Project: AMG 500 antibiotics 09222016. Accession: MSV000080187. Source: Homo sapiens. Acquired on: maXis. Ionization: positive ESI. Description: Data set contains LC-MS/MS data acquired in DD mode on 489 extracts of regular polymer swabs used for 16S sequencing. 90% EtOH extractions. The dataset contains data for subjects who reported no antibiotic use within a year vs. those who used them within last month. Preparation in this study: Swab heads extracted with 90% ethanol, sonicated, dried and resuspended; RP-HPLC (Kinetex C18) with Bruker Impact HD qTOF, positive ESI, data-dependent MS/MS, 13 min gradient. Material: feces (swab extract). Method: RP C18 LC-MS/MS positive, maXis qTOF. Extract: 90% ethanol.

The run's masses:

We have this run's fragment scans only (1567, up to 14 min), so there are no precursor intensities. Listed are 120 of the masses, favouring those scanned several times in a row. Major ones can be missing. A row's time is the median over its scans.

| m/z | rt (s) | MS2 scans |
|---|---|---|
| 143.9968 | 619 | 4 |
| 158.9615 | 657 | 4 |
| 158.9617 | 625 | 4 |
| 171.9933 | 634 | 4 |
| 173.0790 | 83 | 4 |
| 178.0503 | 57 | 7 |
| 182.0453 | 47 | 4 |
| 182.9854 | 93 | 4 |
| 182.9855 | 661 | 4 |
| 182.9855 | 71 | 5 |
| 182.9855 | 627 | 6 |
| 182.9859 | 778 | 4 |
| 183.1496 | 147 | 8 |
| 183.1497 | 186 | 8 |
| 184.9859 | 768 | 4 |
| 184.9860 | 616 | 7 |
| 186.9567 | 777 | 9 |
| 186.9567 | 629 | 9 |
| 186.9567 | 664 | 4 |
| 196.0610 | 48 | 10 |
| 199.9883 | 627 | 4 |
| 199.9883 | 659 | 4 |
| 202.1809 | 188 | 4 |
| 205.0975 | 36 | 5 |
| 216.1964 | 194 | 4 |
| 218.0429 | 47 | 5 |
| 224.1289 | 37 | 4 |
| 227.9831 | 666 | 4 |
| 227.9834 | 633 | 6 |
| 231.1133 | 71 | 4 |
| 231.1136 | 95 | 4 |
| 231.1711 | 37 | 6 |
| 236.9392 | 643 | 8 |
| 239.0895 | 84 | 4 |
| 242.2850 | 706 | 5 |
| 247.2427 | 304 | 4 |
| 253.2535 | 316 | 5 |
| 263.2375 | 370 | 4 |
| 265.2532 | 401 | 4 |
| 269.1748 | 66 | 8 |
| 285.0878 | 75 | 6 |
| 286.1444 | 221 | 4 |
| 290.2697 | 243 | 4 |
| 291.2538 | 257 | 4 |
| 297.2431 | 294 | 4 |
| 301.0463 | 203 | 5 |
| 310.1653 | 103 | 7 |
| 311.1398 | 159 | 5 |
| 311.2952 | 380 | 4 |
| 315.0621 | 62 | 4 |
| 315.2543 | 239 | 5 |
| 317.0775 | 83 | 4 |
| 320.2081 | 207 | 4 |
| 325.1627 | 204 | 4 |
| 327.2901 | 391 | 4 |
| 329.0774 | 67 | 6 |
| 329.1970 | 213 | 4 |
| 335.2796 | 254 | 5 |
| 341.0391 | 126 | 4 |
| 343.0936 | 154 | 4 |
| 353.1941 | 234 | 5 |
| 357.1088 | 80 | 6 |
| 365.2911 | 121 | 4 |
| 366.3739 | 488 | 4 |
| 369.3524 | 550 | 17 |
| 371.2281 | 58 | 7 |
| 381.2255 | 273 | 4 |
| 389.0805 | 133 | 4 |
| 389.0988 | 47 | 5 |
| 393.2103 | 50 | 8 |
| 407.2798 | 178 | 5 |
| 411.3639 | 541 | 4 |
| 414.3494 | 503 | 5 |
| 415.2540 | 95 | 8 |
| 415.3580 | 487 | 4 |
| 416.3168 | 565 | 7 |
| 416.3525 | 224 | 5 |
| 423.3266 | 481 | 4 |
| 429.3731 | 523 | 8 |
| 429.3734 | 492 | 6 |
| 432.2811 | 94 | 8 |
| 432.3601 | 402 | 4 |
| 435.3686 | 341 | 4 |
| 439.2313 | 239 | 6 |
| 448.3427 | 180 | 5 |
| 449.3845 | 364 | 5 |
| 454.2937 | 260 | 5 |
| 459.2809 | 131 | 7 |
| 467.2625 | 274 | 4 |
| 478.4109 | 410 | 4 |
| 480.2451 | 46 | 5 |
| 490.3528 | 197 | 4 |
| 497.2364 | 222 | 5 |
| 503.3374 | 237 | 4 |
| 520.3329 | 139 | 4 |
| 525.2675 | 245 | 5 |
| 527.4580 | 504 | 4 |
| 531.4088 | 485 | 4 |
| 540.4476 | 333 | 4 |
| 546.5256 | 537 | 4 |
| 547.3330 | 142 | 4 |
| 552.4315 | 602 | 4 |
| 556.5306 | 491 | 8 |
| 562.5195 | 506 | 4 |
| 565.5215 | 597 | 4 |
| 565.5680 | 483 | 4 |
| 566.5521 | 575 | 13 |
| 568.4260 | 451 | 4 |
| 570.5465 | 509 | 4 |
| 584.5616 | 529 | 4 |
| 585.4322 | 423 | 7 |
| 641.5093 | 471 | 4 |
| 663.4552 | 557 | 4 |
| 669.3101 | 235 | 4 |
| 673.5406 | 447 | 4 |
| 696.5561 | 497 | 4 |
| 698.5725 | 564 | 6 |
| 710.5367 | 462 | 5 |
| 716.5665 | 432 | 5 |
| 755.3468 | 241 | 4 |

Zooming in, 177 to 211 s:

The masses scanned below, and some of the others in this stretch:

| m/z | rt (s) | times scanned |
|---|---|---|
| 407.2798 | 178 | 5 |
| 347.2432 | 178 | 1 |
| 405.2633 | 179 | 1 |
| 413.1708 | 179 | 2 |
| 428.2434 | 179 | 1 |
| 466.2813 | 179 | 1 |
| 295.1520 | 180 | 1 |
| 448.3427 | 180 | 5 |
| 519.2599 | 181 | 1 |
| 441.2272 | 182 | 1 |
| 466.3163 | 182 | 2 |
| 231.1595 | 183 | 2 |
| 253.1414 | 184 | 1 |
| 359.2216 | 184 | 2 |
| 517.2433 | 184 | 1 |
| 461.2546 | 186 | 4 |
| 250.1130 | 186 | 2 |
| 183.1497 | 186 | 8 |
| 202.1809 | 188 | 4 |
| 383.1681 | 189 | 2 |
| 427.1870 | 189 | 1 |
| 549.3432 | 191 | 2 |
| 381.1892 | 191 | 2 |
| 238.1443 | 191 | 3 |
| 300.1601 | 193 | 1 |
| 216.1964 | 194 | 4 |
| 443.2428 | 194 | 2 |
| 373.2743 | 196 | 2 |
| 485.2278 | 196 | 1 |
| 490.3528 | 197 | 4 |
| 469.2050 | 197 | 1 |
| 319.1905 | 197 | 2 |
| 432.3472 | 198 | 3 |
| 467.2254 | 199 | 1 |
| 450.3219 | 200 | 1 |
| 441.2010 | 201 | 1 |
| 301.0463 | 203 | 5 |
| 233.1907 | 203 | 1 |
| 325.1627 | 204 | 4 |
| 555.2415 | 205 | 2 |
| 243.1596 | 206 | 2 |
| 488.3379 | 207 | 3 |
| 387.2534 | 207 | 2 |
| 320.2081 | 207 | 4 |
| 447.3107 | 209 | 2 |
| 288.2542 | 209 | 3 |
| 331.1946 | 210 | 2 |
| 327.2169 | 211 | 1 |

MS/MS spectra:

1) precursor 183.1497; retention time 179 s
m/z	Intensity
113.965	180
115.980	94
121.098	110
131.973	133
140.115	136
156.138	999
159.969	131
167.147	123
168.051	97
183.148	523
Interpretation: Best ion formula, uncertain: C10H19N2O+.
Fragment ions: m/z 183.148 C10H19N2O+ (precursor) | m/z 156.138 C9H18NO+ (loss of HCN)

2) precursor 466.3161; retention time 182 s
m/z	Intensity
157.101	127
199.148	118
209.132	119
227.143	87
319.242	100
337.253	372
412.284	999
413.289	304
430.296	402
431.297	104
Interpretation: Tentative: glycocholic acid (C26H43NO6, [M+H]+), CC(CCC(=O)NCC(=O)O)C1CCC2C3C(O)CC4CC(O)CCC4(C)C3CC(O)C12C, or a close isomer.
Fragment ions: m/z 430.296 C26H40NO4+ (loss of 2 H2O) | m/z 412.284 C26H38NO3+ (loss of 3 H2O) | m/z 337.253 C24H33O+ | m/z 319.242 C24H31+ | m/z 227.143 C16H19O+ | m/z 209.132 C16H17+ | m/z 199.148 C15H19+ | m/z 157.101 C12H13+

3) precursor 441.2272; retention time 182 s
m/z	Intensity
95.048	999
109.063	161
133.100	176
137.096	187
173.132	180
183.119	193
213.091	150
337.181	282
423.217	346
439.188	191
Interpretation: Best ion formula, uncertain: C26H33O6+.
Possible structures for C26H32O6 [M+H]+ (probability): CC1(C)OC(=O)C=CC2(C)C1C(O)C(=O)C1(C)C2CCC2(C)C(c3ccoc3)CC3OC321 (21%) | CC1(C)C(=O)CC2OC3CC4(C)C(c5ccoc5)CC5OC54C4(C)OC(=O)CC1C2(C)C34 (8%) | CC1(C)OC(=O)C=CC2(C)C1CC(=O)C1(C)C2C(O)CC2(C)C(c3ccoc3)CC3OC321 (7%) | something else (64%)
Fragment ions: m/z 423.217 C26H31O5+ (loss of H2O) | m/z 337.181 C22H25O3+ | m/z 213.091 C14H13O2+ | m/z 173.132 C13H17+ | m/z 137.096 C9H13O+ | m/z 133.100 C10H13+ | m/z 95.048 C6H7O+

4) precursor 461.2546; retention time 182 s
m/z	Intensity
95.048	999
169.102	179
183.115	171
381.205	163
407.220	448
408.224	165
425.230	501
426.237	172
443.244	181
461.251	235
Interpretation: Ion C26H37O7+, likely [M+H]+ of C26H36O7; structure open.
Possible structures for C26H36O7 [M+H]+ (probability): Pyrenulic acid I, CC1=CCC2C(C1)C1OC1(C)C1C3(C)OCCC(C)C3OC(C=CC=CC(=O)O)C(O)C21O (8%) | Tridesacetoxykhivorin, CC1(C)C(O)CC(O)C2(C)C1CC(O)C1(C)C2CCC2(C)C(c3ccoc3)OC(=O)C3OC321 (8%) | CC1(C)C(O)CC(O)C2(C)C1CC(=O)C1(C)C2CCC2(C)C(c3ccoc3)OC(=O)CC21O (8%) | CC1(C)OC(=O)CC(O)C2(C)C1CC(O)C1(C)C2CCC2(C)C(c3ccoc3)C(O)C3OC321 (3%) | something else (73%)
Fragment ions: m/z 461.251 C26H37O7+ (precursor) | m/z 443.244 C26H35O6+ (loss of H2O) | m/z 426.237 C26H34O5+• | m/z 425.230 C26H33O5+ (loss of 2 H2O) | m/z 407.220 C26H31O4+ (loss of 3 H2O) | m/z 381.205 C24H29O4+ | m/z 169.102 C13H13+ | m/z 95.048 C6H7O+

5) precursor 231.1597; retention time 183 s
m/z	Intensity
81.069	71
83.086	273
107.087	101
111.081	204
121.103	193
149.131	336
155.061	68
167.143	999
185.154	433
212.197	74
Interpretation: Ion C12H23O4+, likely [M+H]+ of C12H22O4; structure open. A better scan would help confirm this.
Possible structures for C12H22O4 [M+H]+ (probability): Dodecanedioic acid, O=C(O)CCCCCCCCCCC(=O)O (36%) | something else (64%)
Fragment ions: m/z 185.154 C11H21O2+ (loss of CH2O2) | m/z 167.143 C11H19O+ (loss of CH2O2 + H2O) | m/z 149.131 C11H17+ | m/z 111.081 C7H11O+ | m/z 83.086 C6H11+

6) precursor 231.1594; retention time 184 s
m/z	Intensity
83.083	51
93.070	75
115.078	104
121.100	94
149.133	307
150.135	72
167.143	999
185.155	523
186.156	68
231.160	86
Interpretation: Ion C12H23O4+, likely [M+H]+ of C12H22O4; structure open.
Fragment ions: m/z 231.160 C12H23O4+ (precursor) | m/z 167.143 C11H19O+ (loss of CH2O2 + H2O) | m/z 149.133 C11H17+ | m/z 121.100 C9H13+ | m/z 93.070 C7H9+

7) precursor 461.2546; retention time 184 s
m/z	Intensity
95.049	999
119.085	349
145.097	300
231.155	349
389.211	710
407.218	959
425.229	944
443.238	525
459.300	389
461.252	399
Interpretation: Ion formula C26H37O7+; adduct and structure open. A better scan would help confirm this.

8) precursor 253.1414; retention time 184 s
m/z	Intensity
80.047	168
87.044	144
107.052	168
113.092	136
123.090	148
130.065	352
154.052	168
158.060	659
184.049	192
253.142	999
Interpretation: Comes out with scan 5, and the two masses fit one molecule, C12H22O4, as [M+H]+ there and [M+Na]+ here. Going by this scan only: By mass alone: 130.065 C9H8N+, 87.044 C4H7O2+. Commonly read as 130.065 (indole methylene), though other structures fit.

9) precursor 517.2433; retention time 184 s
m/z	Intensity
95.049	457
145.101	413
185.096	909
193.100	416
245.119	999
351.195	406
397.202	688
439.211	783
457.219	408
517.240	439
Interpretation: Ion C28H37O9+, likely [M+H]+ of C28H36O9; structure open.
Fragment ions: m/z 517.240 C28H37O9+ (precursor) | m/z 439.211 C26H31O6+ (loss of C2H6O3) | m/z 397.202 C24H29O5+ | m/z 351.195 C23H27O3+ | m/z 185.096 C13H13O+ | m/z 145.101 C11H13+ | m/z 95.049 C6H7O+

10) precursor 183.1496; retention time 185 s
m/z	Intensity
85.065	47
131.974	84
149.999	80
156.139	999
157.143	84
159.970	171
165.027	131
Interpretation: Ion C10H19N2O+, likely [M+H]+ of C10H18N2O; structure open.
Fragment ions: m/z 156.139 C9H18NO+ (loss of HCN) | m/z 85.065 C5H9O+ (loss of C5H10N2)

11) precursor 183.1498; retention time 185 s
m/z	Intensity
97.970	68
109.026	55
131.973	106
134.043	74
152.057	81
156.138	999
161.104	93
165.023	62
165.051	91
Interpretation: Best ion formula, uncertain: C10H19N2O+.
Fragment ions: m/z 156.138 C9H18NO+ (loss of HCN)

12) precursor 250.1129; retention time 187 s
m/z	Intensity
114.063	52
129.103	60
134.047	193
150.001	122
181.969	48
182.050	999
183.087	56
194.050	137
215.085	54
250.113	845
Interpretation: Ion C11H16N5S+, likely [M+H]+ of C11H15N5S; structure open. A better scan would help confirm this.
Possible structures for C11H15N5S [M+H]+ (probability): N-(3-methylbut-2-enyl)-2-methylsulfanyl-7H-purin-6-amine, CSc1nc(NCC=C(C)C)c2[nH]cnc2n1 (13%) | something else (87%)
Fragment ions: m/z 250.113 C11H16N5S+ (precursor) | m/z 194.050 C7H8N5S+ (loss of C4H8) | m/z 182.050 C6H8N5S+ (loss of C5H8) | m/z 134.047 C5H4N5+

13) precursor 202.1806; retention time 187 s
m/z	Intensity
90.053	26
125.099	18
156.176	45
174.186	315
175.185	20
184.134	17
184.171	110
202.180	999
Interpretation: Ion C11H24NO2+, likely [M+H]+ of C11H23NO2; structure open. A better scan would help confirm this.
Fragment ions: m/z 202.180 C11H24NO2+ (precursor) | m/z 174.186 C10H24NO+ (loss of CO)

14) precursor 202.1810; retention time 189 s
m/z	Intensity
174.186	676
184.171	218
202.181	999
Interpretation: Ion C11H24NO2+, likely [M+H]+ of C11H23NO2; structure open.
Possible structures for C11H23NO2 [M+H]+ (probability): CCCCCCCCN(C=O)CCO (in silico) (18%) | something else (82%)
Fragment ions: m/z 202.181 C11H24NO2+ (precursor) | m/z 174.186 C10H24NO+ (loss of CO)

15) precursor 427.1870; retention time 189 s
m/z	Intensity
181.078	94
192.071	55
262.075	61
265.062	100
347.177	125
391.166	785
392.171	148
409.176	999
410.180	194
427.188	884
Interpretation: Ion C23H27N2O6+, likely [M+H]+ of C23H26N2O6; structure open.
Fragment ions: m/z 427.188 C23H27N2O6+ (precursor) | m/z 409.176 C23H25N2O5+ (loss of H2O) | m/z 391.166 C23H23N2O4+ (loss of 2 H2O) | m/z 347.177 C22H23N2O2+ (loss of CH4O4) | m/z 265.062 C15H9N2O3+

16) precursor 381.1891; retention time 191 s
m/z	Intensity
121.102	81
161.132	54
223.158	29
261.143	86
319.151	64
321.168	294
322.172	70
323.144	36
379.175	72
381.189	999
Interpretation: Ion C18H30NaO7+, likely [M+Na]+ of C18H30O7; structure open. Class: Carboxylic acids and derivatives.
Possible structures for C18H30O7 [M+Na]+ (probability): 2-[6-(2,4-diacetyloxybutyl)-3-methyloxan-2-yl]ethyl acetate, CC(=O)OCCC(CC1CCC(C)C(CCOC(C)=O)O1)OC(C)=O (18%) | something else (82%)
Fragment ions: m/z 381.189 C18H30NaO7+ (precursor) | m/z 323.144 C15H24NaO6+ (loss of C3H6O) | m/z 321.168 C16H26NaO5+ (loss of C2H4O2) | m/z 319.151 C16H24NaO5+ (loss of C2H6O2) | m/z 161.132 C12H17+ | m/z 121.102 C9H13+

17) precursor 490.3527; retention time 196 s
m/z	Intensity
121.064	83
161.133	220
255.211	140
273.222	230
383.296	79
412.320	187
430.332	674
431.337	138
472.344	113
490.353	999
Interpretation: Ion formula C29H48NO5+; adduct and structure open. Class: Steroids and steroid derivatives.
Fragment ions: m/z 490.353 C29H48NO5+ (precursor) | m/z 472.344 C29H46NO4+ (loss of H2O) | m/z 430.332 C27H44NO3+ (loss of C2H4O2) | m/z 412.320 C27H42NO2+ (loss of C2H6O3) | m/z 383.296 C26H39O2+ | m/z 273.222 C19H29O+ | m/z 255.211 C19H27+ | m/z 161.133 C12H17+ | m/z 121.064 C8H9O+

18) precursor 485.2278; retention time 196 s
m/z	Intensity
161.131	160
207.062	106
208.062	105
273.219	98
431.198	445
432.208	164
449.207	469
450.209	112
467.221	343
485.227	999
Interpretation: Mass differences fit 2 H2O to 449.207.

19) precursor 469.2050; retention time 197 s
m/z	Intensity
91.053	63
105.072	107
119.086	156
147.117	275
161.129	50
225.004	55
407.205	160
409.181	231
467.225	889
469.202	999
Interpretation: Ion formula C21H34NaO10+; adduct and structure open. A better scan would help confirm this.

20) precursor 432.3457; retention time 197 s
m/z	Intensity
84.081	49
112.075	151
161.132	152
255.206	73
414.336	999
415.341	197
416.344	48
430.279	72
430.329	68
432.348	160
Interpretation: [M+H]+ of C27H45NO3; a weak lead is CC1CNC2C(C)C3C(CC4C5CCC6CC(O)CCC6(C)C5CCC43C)OC2(O)C1 or something close to it.
Possible structures for C27H45NO3 [M+H]+ (probability): CC1CNC2C(C)C3C(CC4C5CCC6CC(O)CCC6(C)C5CCC43C)OC2(O)C1 (35%) | CC1CNC2(CC1O)OC1CC3C4CCC5CC(O)CCC5(C)C4CCC3(C)C1C2C (6%) | Peimine, CC1CCC2N(C1)CC1C3CC4C(CC(O)C5CC(O)CCC54C)C3CCC1C2(C)O (3%) | something else (56%)
Fragment ions: m/z 432.348 C27H46NO3+ (precursor) | m/z 414.336 C27H44NO2+ (loss of H2O) | m/z 161.132 C12H17+ | m/z 112.075 C6H10NO+ | m/z 84.081 C5H10N+

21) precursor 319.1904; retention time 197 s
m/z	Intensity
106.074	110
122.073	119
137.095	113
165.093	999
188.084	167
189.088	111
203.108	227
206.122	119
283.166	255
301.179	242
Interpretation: Ion formula C19H27O4+; adduct and structure open. A better scan would help confirm this.

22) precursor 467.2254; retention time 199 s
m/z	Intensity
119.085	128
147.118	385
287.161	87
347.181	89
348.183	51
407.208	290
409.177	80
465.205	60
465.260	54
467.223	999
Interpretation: Best ion formula, uncertain: C22H36NaO9+. A better scan would help confirm this.
Fragment ions: m/z 467.223 C22H36NaO9+ (precursor) | m/z 407.208 C22H31O7+ | m/z 347.181 C18H28NaO5+ | m/z 287.161 C16H24NaO3+ | m/z 147.118 C11H15+ | m/z 119.085 C9H11+

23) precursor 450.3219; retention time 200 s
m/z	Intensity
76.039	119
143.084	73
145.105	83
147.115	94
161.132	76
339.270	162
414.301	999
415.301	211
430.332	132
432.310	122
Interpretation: Ion C26H44NO5+, likely [M+H]+ of C26H43NO5; structure open. Class: Steroids and steroid derivatives.
Possible structures for C26H43NO5 [M+H]+ (probability): glycodeoxycholic acid, CC(CCC(=O)NCC(=O)O)C1CCC2C3CCC4CC(O)CCC4(C)C3CC(O)C12C (17%) | Glycoursodeoxycholic acid, CC(CCC(=O)NCC(=O)O)C1CCC2C3C(O)CC4CC(O)CCC4(C)C3CCC12C (8%) | Glycohyodeoxycholic acid, CC(CCC(=O)NCC(=O)O)C1CCC2C3CC(O)C4CC(O)CCC4(C)C3CCC12C (7%) | something else (68%)
Fragment ions: m/z 432.310 C26H42NO4+ (loss of H2O) | m/z 414.301 C26H40NO3+ (loss of 2 H2O) | m/z 339.270 C24H35O+ | m/z 161.132 C12H17+ | m/z 76.039 C2H6NO2+

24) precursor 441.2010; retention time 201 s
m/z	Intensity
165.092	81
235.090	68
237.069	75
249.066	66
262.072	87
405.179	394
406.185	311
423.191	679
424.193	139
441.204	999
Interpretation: Mass differences fit H2O to 423.191, 2 H2O to 405.179.

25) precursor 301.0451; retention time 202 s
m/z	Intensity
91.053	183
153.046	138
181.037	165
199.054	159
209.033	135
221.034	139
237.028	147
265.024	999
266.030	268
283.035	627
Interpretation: Ion C14H9N2O6+, likely [M+H]+ of C14H8N2O6; structure open.

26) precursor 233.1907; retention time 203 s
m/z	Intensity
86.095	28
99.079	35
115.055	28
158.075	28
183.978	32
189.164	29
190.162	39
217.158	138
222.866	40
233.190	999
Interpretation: Unknown.

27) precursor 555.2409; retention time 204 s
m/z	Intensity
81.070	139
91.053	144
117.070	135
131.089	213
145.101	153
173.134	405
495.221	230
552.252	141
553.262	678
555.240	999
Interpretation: Mass differences fit C2H4O2 to 495.221. By mass alone: 145.101 C11H13+, 117.070 C9H9+, 81.070 C6H9+.

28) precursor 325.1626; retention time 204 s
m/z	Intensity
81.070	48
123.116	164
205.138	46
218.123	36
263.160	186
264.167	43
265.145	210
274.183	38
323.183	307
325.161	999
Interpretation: Best ion formula, uncertain: C15H26NaO6+.
Fragment ions: m/z 325.161 C15H26NaO6+ (precursor) | m/z 265.145 C15H21O4+ | m/z 263.160 C14H24NaO3+ (loss of CH2O3) | m/z 123.116 C9H15+ | m/z 81.070 C6H9+

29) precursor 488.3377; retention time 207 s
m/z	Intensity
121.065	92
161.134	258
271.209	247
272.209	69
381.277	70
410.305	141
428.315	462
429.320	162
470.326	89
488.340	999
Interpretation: Ion C29H46NO5+, likely [M+H]+ of C29H45NO5; structure open.
Fragment ions: m/z 488.340 C29H46NO5+ (precursor) | m/z 470.326 C29H44NO4+ (loss of H2O) | m/z 428.315 C27H42NO3+ (loss of C2H4O2) | m/z 410.305 C27H40NO2+ (loss of C2H6O3) | m/z 381.277 C26H37O2+ | m/z 121.065 C8H9O+

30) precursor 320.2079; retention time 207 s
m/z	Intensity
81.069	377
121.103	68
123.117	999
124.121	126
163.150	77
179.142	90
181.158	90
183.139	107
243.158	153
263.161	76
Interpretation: Ion C15H30NO6+, likely [M+NH4]+ of C15H26O6; structure open.
Fragment ions: m/z 243.158 C13H23O4+ (loss of C2H7NO2) | m/z 183.139 C11H19O2+ | m/z 181.158 C12H21O+ | m/z 179.142 C12H19O+ | m/z 123.117 C9H15+ | m/z 81.069 C6H9+

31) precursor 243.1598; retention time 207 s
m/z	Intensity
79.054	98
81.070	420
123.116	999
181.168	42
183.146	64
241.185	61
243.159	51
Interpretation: Ion C13H23O4+, likely [M+H]+ of C13H22O4; structure open.
Fragment ions: m/z 243.159 C13H23O4+ (precursor) | m/z 123.116 C9H15+ | m/z 81.070 C6H9+ | m/z 79.054 C6H7+

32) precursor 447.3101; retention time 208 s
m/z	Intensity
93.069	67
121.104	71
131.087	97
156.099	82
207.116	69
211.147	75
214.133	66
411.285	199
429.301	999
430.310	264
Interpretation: Best ion formula, uncertain: C27H43O5+.
Possible structures for C27H42O5 [M+H]+ (probability): CC(CCC(=O)O)C1CCC2(C)C3C(=O)CC4C(C)(C)C(O)CCC4(C)C3C(=O)CC12C (7%) | CC1=C(CCC(C)CO)OC2CC3C4CCC5CC(O)C(O)CC5(C)C4CC(=O)C3(C)C12 (6%) | CC1CCC2(OC1)OC1CC3C4CCC5CC(O)CCC5(C)C4C(=O)C(O)C3(C)C1C2C (3%) | something else (84%)
Fragment ions: m/z 430.310 C27H42O4+• | m/z 429.301 C27H41O4+ (loss of H2O) | m/z 211.147 C16H19+ | m/z 207.116 C16H15+ | m/z 93.069 C7H9+

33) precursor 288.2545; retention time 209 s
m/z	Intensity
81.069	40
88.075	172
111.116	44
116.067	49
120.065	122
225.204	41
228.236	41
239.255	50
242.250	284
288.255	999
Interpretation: Ion C16H34NO3+, likely [M+H]+ of C16H33NO3; structure open.

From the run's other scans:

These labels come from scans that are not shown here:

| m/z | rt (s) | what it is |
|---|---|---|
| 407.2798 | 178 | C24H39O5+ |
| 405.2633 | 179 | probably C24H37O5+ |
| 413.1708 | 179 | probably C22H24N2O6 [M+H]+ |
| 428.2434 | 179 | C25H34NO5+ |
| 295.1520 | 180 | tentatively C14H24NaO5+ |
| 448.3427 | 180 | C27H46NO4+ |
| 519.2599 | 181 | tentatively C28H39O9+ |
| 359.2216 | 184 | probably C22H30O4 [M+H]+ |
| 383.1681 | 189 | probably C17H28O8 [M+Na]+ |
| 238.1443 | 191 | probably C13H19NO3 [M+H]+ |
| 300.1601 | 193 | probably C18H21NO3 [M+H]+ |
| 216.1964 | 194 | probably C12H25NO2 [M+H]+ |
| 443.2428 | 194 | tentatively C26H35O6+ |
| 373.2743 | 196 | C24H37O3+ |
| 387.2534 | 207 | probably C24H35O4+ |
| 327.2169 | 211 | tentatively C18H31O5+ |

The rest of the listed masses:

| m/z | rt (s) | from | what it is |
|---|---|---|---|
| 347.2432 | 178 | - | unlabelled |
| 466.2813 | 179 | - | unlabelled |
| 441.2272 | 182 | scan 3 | tentatively C26H33O6+ |
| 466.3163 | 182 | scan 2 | tentatively glycocholic acid or an isomer, C26H43NO6 [M+H]+ |
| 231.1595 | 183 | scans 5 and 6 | probably C12H22O4 [M+H]+ |
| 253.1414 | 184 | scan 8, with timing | probably [M+Na]+ of the molecule that gives 231.1595 (C12H22O4) |
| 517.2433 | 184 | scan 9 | probably C28H36O9 [M+H]+ |
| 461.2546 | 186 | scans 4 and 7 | probably C26H36O7 [M+H]+ |
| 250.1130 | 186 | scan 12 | probably C11H15N5S [M+H]+ |
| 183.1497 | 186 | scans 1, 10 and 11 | probably C10H18N2O [M+H]+ |
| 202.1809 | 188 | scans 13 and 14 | probably C11H23NO2 [M+H]+ |
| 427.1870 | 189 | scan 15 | probably C23H26N2O6 [M+H]+ |
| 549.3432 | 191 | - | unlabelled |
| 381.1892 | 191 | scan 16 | probably C18H30O7 [M+Na]+ |
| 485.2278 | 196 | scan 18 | unlabelled |
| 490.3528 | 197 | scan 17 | C29H48NO5+ |
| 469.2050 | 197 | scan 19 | probably C21H34NaO10+ |
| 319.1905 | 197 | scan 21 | probably C19H27O4+ |
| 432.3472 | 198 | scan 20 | tentatively CC1CNC2C(C)C3C(CC4C5CCC6CC(O)CCC6(C)C5CCC43C)OC2(O)C1 or an isomer, C27H45NO3 [M+H]+ |
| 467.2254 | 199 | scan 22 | tentatively C22H36NaO9+ |
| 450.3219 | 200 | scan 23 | probably C26H43NO5 [M+H]+ |
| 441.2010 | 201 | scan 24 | unlabelled |
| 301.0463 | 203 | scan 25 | probably C14H8N2O6 [M+H]+ |
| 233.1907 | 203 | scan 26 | unlabelled |
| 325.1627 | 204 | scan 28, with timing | probably [M+Na]+ of the molecule that gives 320.2081 (C15H26O6) |
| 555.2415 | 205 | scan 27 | unlabelled |
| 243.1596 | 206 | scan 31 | probably C13H22O4 [M+H]+ |
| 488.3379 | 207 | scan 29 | probably C29H45NO5 [M+H]+ |
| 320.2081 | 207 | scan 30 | probably C15H26O6 [M+NH4]+ |
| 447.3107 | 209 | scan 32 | tentatively C27H43O5+ |
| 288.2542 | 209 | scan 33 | probably C16H33NO3 [M+H]+ |
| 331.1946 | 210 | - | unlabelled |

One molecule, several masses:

- At 183 s, 2 masses probably come from one molecule, C12H22O4: 231.1595 [M+H]+ and 253.1414 [M+Na]+.
- At 207 s, 2 masses probably come from one molecule, C15H26O6: 320.2081 [M+NH4]+ and 325.1627 [M+Na]+.